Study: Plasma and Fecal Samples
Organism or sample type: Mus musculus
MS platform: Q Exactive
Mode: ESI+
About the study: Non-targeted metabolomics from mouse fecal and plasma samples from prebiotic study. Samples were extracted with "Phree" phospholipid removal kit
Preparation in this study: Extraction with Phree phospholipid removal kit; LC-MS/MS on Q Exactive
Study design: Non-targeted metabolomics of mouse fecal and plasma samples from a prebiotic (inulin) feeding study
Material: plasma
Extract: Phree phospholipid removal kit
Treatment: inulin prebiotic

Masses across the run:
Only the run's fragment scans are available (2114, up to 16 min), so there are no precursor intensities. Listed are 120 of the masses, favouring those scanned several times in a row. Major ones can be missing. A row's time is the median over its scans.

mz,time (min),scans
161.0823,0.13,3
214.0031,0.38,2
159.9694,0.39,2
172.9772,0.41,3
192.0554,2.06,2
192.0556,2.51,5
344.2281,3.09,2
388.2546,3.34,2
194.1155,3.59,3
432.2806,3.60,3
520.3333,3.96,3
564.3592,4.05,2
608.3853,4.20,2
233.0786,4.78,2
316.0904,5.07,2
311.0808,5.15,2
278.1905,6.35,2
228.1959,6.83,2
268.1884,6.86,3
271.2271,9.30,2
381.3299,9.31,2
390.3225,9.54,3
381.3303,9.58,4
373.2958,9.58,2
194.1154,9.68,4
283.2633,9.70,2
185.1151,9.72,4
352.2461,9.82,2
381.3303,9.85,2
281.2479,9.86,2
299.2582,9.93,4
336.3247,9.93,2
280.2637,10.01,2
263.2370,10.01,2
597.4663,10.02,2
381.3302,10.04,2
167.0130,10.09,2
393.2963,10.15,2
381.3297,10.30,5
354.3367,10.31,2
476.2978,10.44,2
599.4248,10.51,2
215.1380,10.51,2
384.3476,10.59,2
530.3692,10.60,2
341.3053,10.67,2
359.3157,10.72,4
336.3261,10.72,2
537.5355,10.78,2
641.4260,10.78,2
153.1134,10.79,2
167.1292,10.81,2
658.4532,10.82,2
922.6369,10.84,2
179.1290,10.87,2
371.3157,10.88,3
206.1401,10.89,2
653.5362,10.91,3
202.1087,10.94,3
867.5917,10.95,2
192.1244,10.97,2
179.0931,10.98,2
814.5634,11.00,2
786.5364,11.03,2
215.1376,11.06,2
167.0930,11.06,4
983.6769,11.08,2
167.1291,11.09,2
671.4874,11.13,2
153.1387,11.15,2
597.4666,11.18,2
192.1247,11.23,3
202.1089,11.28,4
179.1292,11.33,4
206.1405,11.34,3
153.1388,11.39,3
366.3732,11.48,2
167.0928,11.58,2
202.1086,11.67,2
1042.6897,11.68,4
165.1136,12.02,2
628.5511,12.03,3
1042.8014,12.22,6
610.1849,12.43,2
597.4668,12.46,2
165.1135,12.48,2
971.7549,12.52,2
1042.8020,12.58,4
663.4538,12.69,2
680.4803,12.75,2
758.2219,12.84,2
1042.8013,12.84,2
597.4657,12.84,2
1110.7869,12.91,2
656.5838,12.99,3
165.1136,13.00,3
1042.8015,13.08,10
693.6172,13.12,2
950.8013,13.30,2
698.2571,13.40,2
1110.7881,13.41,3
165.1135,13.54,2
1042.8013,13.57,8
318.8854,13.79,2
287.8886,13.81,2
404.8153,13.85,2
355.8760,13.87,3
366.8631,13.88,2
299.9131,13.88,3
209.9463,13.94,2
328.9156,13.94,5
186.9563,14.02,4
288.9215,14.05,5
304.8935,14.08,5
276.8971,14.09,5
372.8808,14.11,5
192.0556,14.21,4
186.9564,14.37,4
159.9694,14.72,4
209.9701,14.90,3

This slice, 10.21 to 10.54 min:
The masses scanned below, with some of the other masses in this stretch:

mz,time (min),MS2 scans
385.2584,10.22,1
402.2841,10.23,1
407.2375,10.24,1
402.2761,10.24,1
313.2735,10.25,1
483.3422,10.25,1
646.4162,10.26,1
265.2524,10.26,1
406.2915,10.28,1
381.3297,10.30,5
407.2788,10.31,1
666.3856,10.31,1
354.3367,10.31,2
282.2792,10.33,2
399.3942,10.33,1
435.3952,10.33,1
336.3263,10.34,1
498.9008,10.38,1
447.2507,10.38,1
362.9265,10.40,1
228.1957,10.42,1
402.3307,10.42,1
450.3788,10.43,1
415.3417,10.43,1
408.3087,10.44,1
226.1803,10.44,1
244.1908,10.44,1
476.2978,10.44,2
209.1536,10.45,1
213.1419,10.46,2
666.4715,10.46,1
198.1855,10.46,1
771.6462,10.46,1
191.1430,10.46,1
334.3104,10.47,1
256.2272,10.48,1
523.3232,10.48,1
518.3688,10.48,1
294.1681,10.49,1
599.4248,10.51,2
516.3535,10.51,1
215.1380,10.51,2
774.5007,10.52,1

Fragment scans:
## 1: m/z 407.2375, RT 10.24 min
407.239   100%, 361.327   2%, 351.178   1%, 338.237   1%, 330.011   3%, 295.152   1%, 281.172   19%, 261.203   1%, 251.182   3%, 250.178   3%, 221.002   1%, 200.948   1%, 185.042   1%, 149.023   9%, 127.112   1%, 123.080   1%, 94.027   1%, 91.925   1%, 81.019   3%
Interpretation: Unknown.

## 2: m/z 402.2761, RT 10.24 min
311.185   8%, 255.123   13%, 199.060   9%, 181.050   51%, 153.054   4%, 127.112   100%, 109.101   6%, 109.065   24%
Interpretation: Tentative formulas, best first: C21H41NO4P+ 0.11.

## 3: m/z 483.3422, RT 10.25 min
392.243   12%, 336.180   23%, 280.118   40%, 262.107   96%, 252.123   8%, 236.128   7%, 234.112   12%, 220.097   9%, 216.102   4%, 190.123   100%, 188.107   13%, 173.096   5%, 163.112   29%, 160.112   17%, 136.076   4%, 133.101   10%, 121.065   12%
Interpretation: Not annotated.

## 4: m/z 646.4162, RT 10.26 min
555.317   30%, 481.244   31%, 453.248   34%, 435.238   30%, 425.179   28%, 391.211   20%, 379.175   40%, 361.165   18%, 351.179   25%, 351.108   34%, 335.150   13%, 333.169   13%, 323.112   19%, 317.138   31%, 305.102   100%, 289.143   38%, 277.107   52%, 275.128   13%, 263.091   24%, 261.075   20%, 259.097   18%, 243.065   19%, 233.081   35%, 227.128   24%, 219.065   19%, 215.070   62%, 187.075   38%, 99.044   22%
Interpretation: No confident match or formula.

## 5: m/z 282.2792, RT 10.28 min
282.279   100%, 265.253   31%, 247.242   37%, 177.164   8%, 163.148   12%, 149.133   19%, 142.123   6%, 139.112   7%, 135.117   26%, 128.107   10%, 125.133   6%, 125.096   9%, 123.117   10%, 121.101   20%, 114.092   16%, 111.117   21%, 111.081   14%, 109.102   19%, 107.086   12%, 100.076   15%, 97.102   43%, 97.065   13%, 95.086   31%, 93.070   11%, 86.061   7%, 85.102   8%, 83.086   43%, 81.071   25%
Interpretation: Tentatively the lipid FA 18:1 amide (C18H35NO, [M+H]+). Confidence 0.52.
Peak assignments:
- 282.279: precursor
- 265.253: C18H33O+ (loss of NH3)
- 247.242: C18H31+ (loss of H2O + NH3)
- 149.133: C11H17+
- 142.123: C8H16NO+
- 139.112: C9H15O+
- 135.117: C10H15+
- 128.107: C7H14NO+
- 125.133: C9H17+
- 125.096: C8H13O+
- 123.117: C9H15+
- 121.101: C9H13+
- 114.092: C6H12NO+
- 111.117: C8H15+
- 111.081: C7H11O+
- 109.102: C8H13+
- 107.086: C8H11+
- 100.076: C5H10NO+
- 97.102: C7H13+
- 97.065: C6H9O+
- 95.086: C7H11+
- 93.070: C7H9+
- 86.061: C4H8NO+
- 85.102: C6H13+
- 83.086: C6H11+
- 81.071: C6H9+

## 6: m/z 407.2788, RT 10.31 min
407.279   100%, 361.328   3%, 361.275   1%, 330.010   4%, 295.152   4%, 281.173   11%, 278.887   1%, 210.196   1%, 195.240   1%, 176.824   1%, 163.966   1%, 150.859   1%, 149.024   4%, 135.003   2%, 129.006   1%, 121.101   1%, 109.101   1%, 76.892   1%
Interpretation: Not annotated.

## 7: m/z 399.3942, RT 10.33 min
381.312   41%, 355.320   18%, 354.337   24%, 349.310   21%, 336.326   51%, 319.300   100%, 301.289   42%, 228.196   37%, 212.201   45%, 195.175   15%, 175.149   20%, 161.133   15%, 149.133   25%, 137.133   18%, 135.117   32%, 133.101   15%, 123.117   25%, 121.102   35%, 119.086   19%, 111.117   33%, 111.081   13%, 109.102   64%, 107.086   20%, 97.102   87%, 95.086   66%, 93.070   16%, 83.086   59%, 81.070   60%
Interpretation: Mass differences fit C2H7N to 354.337. Tentative formulas, best first: C24H51N2O2+ 0.37.

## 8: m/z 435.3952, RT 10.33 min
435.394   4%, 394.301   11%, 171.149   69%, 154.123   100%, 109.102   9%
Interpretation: Composition C27H51N2O2+; not identified further. Confidence 1.00.
Peak assignments:
- 435.394: precursor
- 171.149: C9H19N2O+
- 154.123: C9H16NO+
- 109.102: C8H13+

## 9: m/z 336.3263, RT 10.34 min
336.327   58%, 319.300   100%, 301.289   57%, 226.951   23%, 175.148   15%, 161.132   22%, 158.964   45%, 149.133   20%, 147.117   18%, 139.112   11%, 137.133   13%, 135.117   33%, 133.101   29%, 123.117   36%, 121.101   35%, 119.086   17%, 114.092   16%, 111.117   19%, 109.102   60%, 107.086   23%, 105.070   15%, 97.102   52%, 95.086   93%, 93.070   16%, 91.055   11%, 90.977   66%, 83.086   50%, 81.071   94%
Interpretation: Composition C22H42NO+; not identified further. Confidence 0.97.
Peak assignments:
- 336.327: precursor
- 319.300: C22H39O+ (loss of NH3)
- 301.289: C22H37+ (loss of H2O + NH3)
- 175.148: C13H19+
- 161.132: C12H17+
- 149.133: C11H17+
- 147.117: C11H15+
- 139.112: C9H15O+
- 137.133: C10H17+
- 135.117: C10H15+
- 133.101: C10H13+
- 123.117: C9H15+
- 121.101: C9H13+
- 119.086: C9H11+
- 114.092: C6H12NO+
- 111.117: C8H15+
- 109.102: C8H13+
- 107.086: C8H11+
- 105.070: C8H9+
- 97.102: C7H13+
- 95.086: C7H11+
- 93.070: C7H9+
- 91.055: C7H7+
- 83.086: C6H11+
- 81.071: C6H9+

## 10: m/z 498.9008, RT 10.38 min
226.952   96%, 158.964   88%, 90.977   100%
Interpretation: Reads as salt cluster ion. Confidence 0.96.

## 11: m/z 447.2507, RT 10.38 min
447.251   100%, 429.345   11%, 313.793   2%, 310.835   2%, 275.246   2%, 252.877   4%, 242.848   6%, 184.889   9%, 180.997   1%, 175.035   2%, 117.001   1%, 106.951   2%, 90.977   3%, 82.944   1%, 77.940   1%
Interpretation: Composition C27H36NaO4+; not identified further. Another ion of the same compound would help confirm this.

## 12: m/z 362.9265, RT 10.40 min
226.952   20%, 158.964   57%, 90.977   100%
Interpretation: Reads as salt cluster ion. Confidence 0.80.

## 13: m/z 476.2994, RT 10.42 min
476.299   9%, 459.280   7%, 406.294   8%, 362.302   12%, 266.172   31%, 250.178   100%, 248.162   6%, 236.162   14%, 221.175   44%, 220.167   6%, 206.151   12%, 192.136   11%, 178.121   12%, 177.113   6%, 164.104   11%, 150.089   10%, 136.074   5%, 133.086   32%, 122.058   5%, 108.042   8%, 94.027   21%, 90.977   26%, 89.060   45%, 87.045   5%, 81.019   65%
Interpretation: No annotation.

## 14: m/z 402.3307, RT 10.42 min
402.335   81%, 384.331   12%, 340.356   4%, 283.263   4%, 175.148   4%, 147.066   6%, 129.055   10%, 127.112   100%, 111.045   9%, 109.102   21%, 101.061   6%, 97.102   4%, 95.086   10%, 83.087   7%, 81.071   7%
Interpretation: Unassigned.

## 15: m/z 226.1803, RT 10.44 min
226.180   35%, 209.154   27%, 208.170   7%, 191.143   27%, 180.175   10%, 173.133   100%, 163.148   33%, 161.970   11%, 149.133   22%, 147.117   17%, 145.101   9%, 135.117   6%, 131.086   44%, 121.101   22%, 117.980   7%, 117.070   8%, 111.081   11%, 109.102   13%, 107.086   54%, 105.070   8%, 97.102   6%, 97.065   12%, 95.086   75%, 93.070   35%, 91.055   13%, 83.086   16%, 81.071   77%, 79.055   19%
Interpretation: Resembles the [M+H-H2O]+ spectrum of Brassylic acid (O=C(O)CCCCCCCCCCCC(=O)O, m/z 227.1642); the precursor differs by +HN -O. Ion formula C13H24NO2+. Reads as O replaced by NH (such as acid to amide). The link is tentative.
Peak assignments:
- 226.180: precursor
- 209.154: C13H21O2+ (loss of NH3)
- 208.170: C13H22NO+ (loss of H2O)
- 191.143: C13H19O+ (loss of H2O + NH3)
- 180.175: C12H22N+ (loss of CH2O2)
- 173.133: C13H17+ (loss of 2 H2O + NH3)
- 163.148: C12H19+ (loss of CH5NO2)
- 149.133: C11H17+ (loss of C2H7NO2)
- 147.117: C11H15+
- 145.101: C11H13+
- 135.117: C10H15+ (loss of C3H9NO2)
- 131.086: C10H11+
- 121.101: C9H13+
- 117.070: C9H9+
- 111.081: C7H11O+
- 109.102: C8H13+
- 107.086: C8H11+
- 105.070: C8H9+
- 97.102: C7H13+
- 97.065: C6H9O+
- 95.086: C7H11+
- 93.070: C7H9+
- 91.055: C7H7+
- 83.086: C6H11+
- 81.071: C6H9+
- 79.055: C6H7+

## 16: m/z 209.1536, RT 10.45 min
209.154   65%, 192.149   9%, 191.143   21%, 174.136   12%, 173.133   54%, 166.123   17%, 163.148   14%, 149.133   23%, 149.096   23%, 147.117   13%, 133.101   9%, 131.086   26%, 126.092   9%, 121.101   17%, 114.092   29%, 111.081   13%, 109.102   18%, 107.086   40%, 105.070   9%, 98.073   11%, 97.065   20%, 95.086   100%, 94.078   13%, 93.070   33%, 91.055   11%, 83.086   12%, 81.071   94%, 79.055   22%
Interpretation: Composition C13H21O2+; not identified further. Confidence 1.00.
Peak assignments:
- 209.154: precursor
- 191.143: C13H19O+ (loss of H2O)
- 173.133: C13H17+ (loss of 2 H2O)
- 163.148: C12H19+ (loss of CH2O2)
- 149.133: C11H17+ (loss of C2H4O2)
- 149.096: C10H13O+ (loss of C3H8O)
- 147.117: C11H15+ (loss of C2H6O2)
- 133.101: C10H13+ (loss of C3H8O2)
- 131.086: C10H11+
- 121.101: C9H13+ (loss of C4H8O2)
- 111.081: C7H11O+ (loss of C6H10O)
- 109.102: C8H13+
- 107.086: C8H11+
- 105.070: C8H9+
- 97.065: C6H9O+
- 95.086: C7H11+
- 93.070: C7H9+
- 91.055: C7H7+
- 83.086: C6H11+
- 81.071: C6H9+
- 79.055: C6H7+

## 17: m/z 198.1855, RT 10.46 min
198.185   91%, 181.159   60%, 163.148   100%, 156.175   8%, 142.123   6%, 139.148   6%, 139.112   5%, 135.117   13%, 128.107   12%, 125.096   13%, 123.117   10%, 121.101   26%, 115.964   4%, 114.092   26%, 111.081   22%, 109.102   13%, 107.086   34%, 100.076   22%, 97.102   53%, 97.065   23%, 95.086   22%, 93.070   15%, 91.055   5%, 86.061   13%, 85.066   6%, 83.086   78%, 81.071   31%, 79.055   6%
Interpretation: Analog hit: 3-hydroxylauric acid | CCCCCCCCCC(O)CC(=O)O | [M+H-H2O]+ | delta -0.9840 | +HN -O. Ion formula C12H24NO+. Probably O replaced by NH (such as acid to amide); the site is not known.
Peak assignments:
- 198.185: precursor
- 181.159: C12H21O+ (loss of NH3)
- 163.148: C12H19+ (loss of H2O + NH3)
- 142.123: C8H16NO+ (loss of C4H8)
- 139.148: C10H19+ (loss of C2H5NO)
- 139.112: C9H15O+ (loss of C3H9N)
- 135.117: C10H15+
- 128.107: C7H14NO+ (loss of C5H10)
- 125.096: C8H13O+ (loss of C4H11N)
- 123.117: C9H15+ (loss of C3H9NO)
- 121.101: C9H13+
- 114.092: C6H12NO+ (loss of C6H12)
- 111.081: C7H11O+ (loss of C5H13N)
- 109.102: C8H13+ (loss of C4H11NO)
- 107.086: C8H11+
- 100.076: C5H10NO+ (loss of C7H14)
- 97.102: C7H13+
- 97.065: C6H9O+
- 95.086: C7H11+
- 93.070: C7H9+
- 86.061: C4H8NO+
- 85.066: C5H9O+
- 83.086: C6H11+
- 81.071: C6H9+
- 79.055: C6H7+

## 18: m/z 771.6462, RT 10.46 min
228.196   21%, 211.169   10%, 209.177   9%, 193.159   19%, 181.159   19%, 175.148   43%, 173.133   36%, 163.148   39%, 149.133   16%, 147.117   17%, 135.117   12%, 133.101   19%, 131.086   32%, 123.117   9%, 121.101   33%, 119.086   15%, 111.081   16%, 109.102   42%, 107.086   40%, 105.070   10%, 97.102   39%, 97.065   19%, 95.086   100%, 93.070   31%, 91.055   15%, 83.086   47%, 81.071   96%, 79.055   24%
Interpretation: Not annotated.

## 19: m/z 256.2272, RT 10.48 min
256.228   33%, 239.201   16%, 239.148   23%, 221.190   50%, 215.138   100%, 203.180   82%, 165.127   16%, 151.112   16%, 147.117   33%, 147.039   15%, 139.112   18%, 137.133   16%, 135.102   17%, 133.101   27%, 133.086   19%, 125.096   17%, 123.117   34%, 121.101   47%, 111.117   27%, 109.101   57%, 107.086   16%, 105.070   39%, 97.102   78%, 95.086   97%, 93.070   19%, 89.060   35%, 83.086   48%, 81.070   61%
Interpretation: Composition C15H30NO2+; not identified further. Confidence 0.99.
Peak assignments:
- 256.228: precursor
- 239.201: C15H27O2+ (loss of NH3)
- 221.190: C15H25O+ (loss of H2O + NH3)
- 203.180: C15H23+ (loss of 2 H2O + NH3)
- 139.112: C9H15O+
- 137.133: C10H17+
- 133.101: C10H13+
- 125.096: C8H13O+
- 123.117: C9H15+
- 121.101: C9H13+
- 111.117: C8H15+
- 109.101: C8H13+
- 107.086: C8H11+
- 105.070: C8H9+
- 97.102: C7H13+
- 95.086: C7H11+
- 93.070: C7H9+
- 83.086: C6H11+
- 81.070: C6H9+

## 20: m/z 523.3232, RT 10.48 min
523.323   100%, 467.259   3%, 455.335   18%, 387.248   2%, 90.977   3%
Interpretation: Ion C27H48NaO8+, likely [M+Na]+ of C27H48O8; structure open. Another ion of the same compound would help confirm this. Confidence 0.86.

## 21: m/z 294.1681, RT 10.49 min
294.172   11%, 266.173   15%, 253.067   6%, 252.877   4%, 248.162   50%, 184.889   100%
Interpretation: Mass differences fit CO to 266.173, CH2O2 to 248.162.

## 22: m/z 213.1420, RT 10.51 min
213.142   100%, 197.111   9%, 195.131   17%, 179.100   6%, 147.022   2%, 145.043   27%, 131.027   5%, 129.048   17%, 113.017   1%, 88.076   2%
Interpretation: Mass differences fit H2O to 195.131.

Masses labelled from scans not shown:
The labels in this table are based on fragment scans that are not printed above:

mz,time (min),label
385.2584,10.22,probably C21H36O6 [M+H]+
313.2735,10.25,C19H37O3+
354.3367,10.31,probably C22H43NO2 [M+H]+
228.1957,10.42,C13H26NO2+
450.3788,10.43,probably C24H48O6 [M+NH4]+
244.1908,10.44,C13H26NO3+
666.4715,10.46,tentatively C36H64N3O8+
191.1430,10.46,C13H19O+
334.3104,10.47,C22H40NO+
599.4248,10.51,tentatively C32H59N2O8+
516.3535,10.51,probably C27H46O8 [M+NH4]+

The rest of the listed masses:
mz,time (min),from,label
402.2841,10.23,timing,probably [M+NH4]+ of the molecule that gives 385.2584 (C21H36O6)
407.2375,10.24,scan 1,no label
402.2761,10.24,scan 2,no label
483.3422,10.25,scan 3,no label
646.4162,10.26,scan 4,no label
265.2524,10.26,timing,"probably [M+H-NH3]+ of the molecule that gives 282.2792 (tentatively FA 18:1 amide), usually a lab contaminant"
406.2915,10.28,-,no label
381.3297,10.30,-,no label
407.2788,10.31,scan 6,no label
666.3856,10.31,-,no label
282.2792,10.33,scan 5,"tentatively FA 18:1 amide, C18H35NO [M+H]+, usually a lab contaminant"
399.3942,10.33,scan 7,no label
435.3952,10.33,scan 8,C27H51N2O2+
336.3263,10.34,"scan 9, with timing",probably [M+H-H2O]+ of the molecule that gives 354.3367 (C22H43NO2)
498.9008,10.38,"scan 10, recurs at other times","probably a salt cluster ion (perhaps background, or a peak's tail)"
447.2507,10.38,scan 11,probably C27H36NaO4+
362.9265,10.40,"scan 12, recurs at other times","probably a salt cluster ion (perhaps background, or a peak's tail)"
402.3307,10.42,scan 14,no label
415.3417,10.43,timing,probably [M+H-H2O]+ of the molecule that gives 450.3788 (C24H48O6)
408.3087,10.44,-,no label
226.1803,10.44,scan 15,C13H24NO2+
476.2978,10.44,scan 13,no label
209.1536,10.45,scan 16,C13H21O2+
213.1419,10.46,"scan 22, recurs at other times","no label (perhaps background, or a peak's tail)"
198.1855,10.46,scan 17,C12H24NO+
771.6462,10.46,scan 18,no label
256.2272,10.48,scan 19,C15H30NO2+
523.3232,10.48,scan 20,probably C27H48O8 [M+Na]+
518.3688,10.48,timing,probably [M+NH4]+ of the molecule that gives 523.3232 (C27H48O8)
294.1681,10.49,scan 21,no label
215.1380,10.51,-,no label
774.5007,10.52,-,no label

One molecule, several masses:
- At 10.22 min, 2 masses probably come from one molecule, C21H36O6: 385.2584 [M+H]+ and 402.2841 [M+NH4]+.
- At 10.31 min, 2 masses probably come from one molecule, C22H43NO2: 354.3367 [M+H]+ and 336.3263 [M+H-H2O]+.
- At 10.33 min, 2 masses probably come from one molecule, tentatively FA 18:1 amide (C18H35NO), usually a lab contaminant: 282.2792 [M+H]+ and 265.2524 [M+H-NH3]+.
- At 10.43 min, 2 masses probably come from one molecule, C24H48O6: 450.3788 [M+NH4]+ and 415.3417 [M+H-H2O]+.
- At 10.48 min, 2 masses probably come from one molecule, C27H48O8: 523.3232 [M+Na]+ and 518.3688 [M+NH4]+.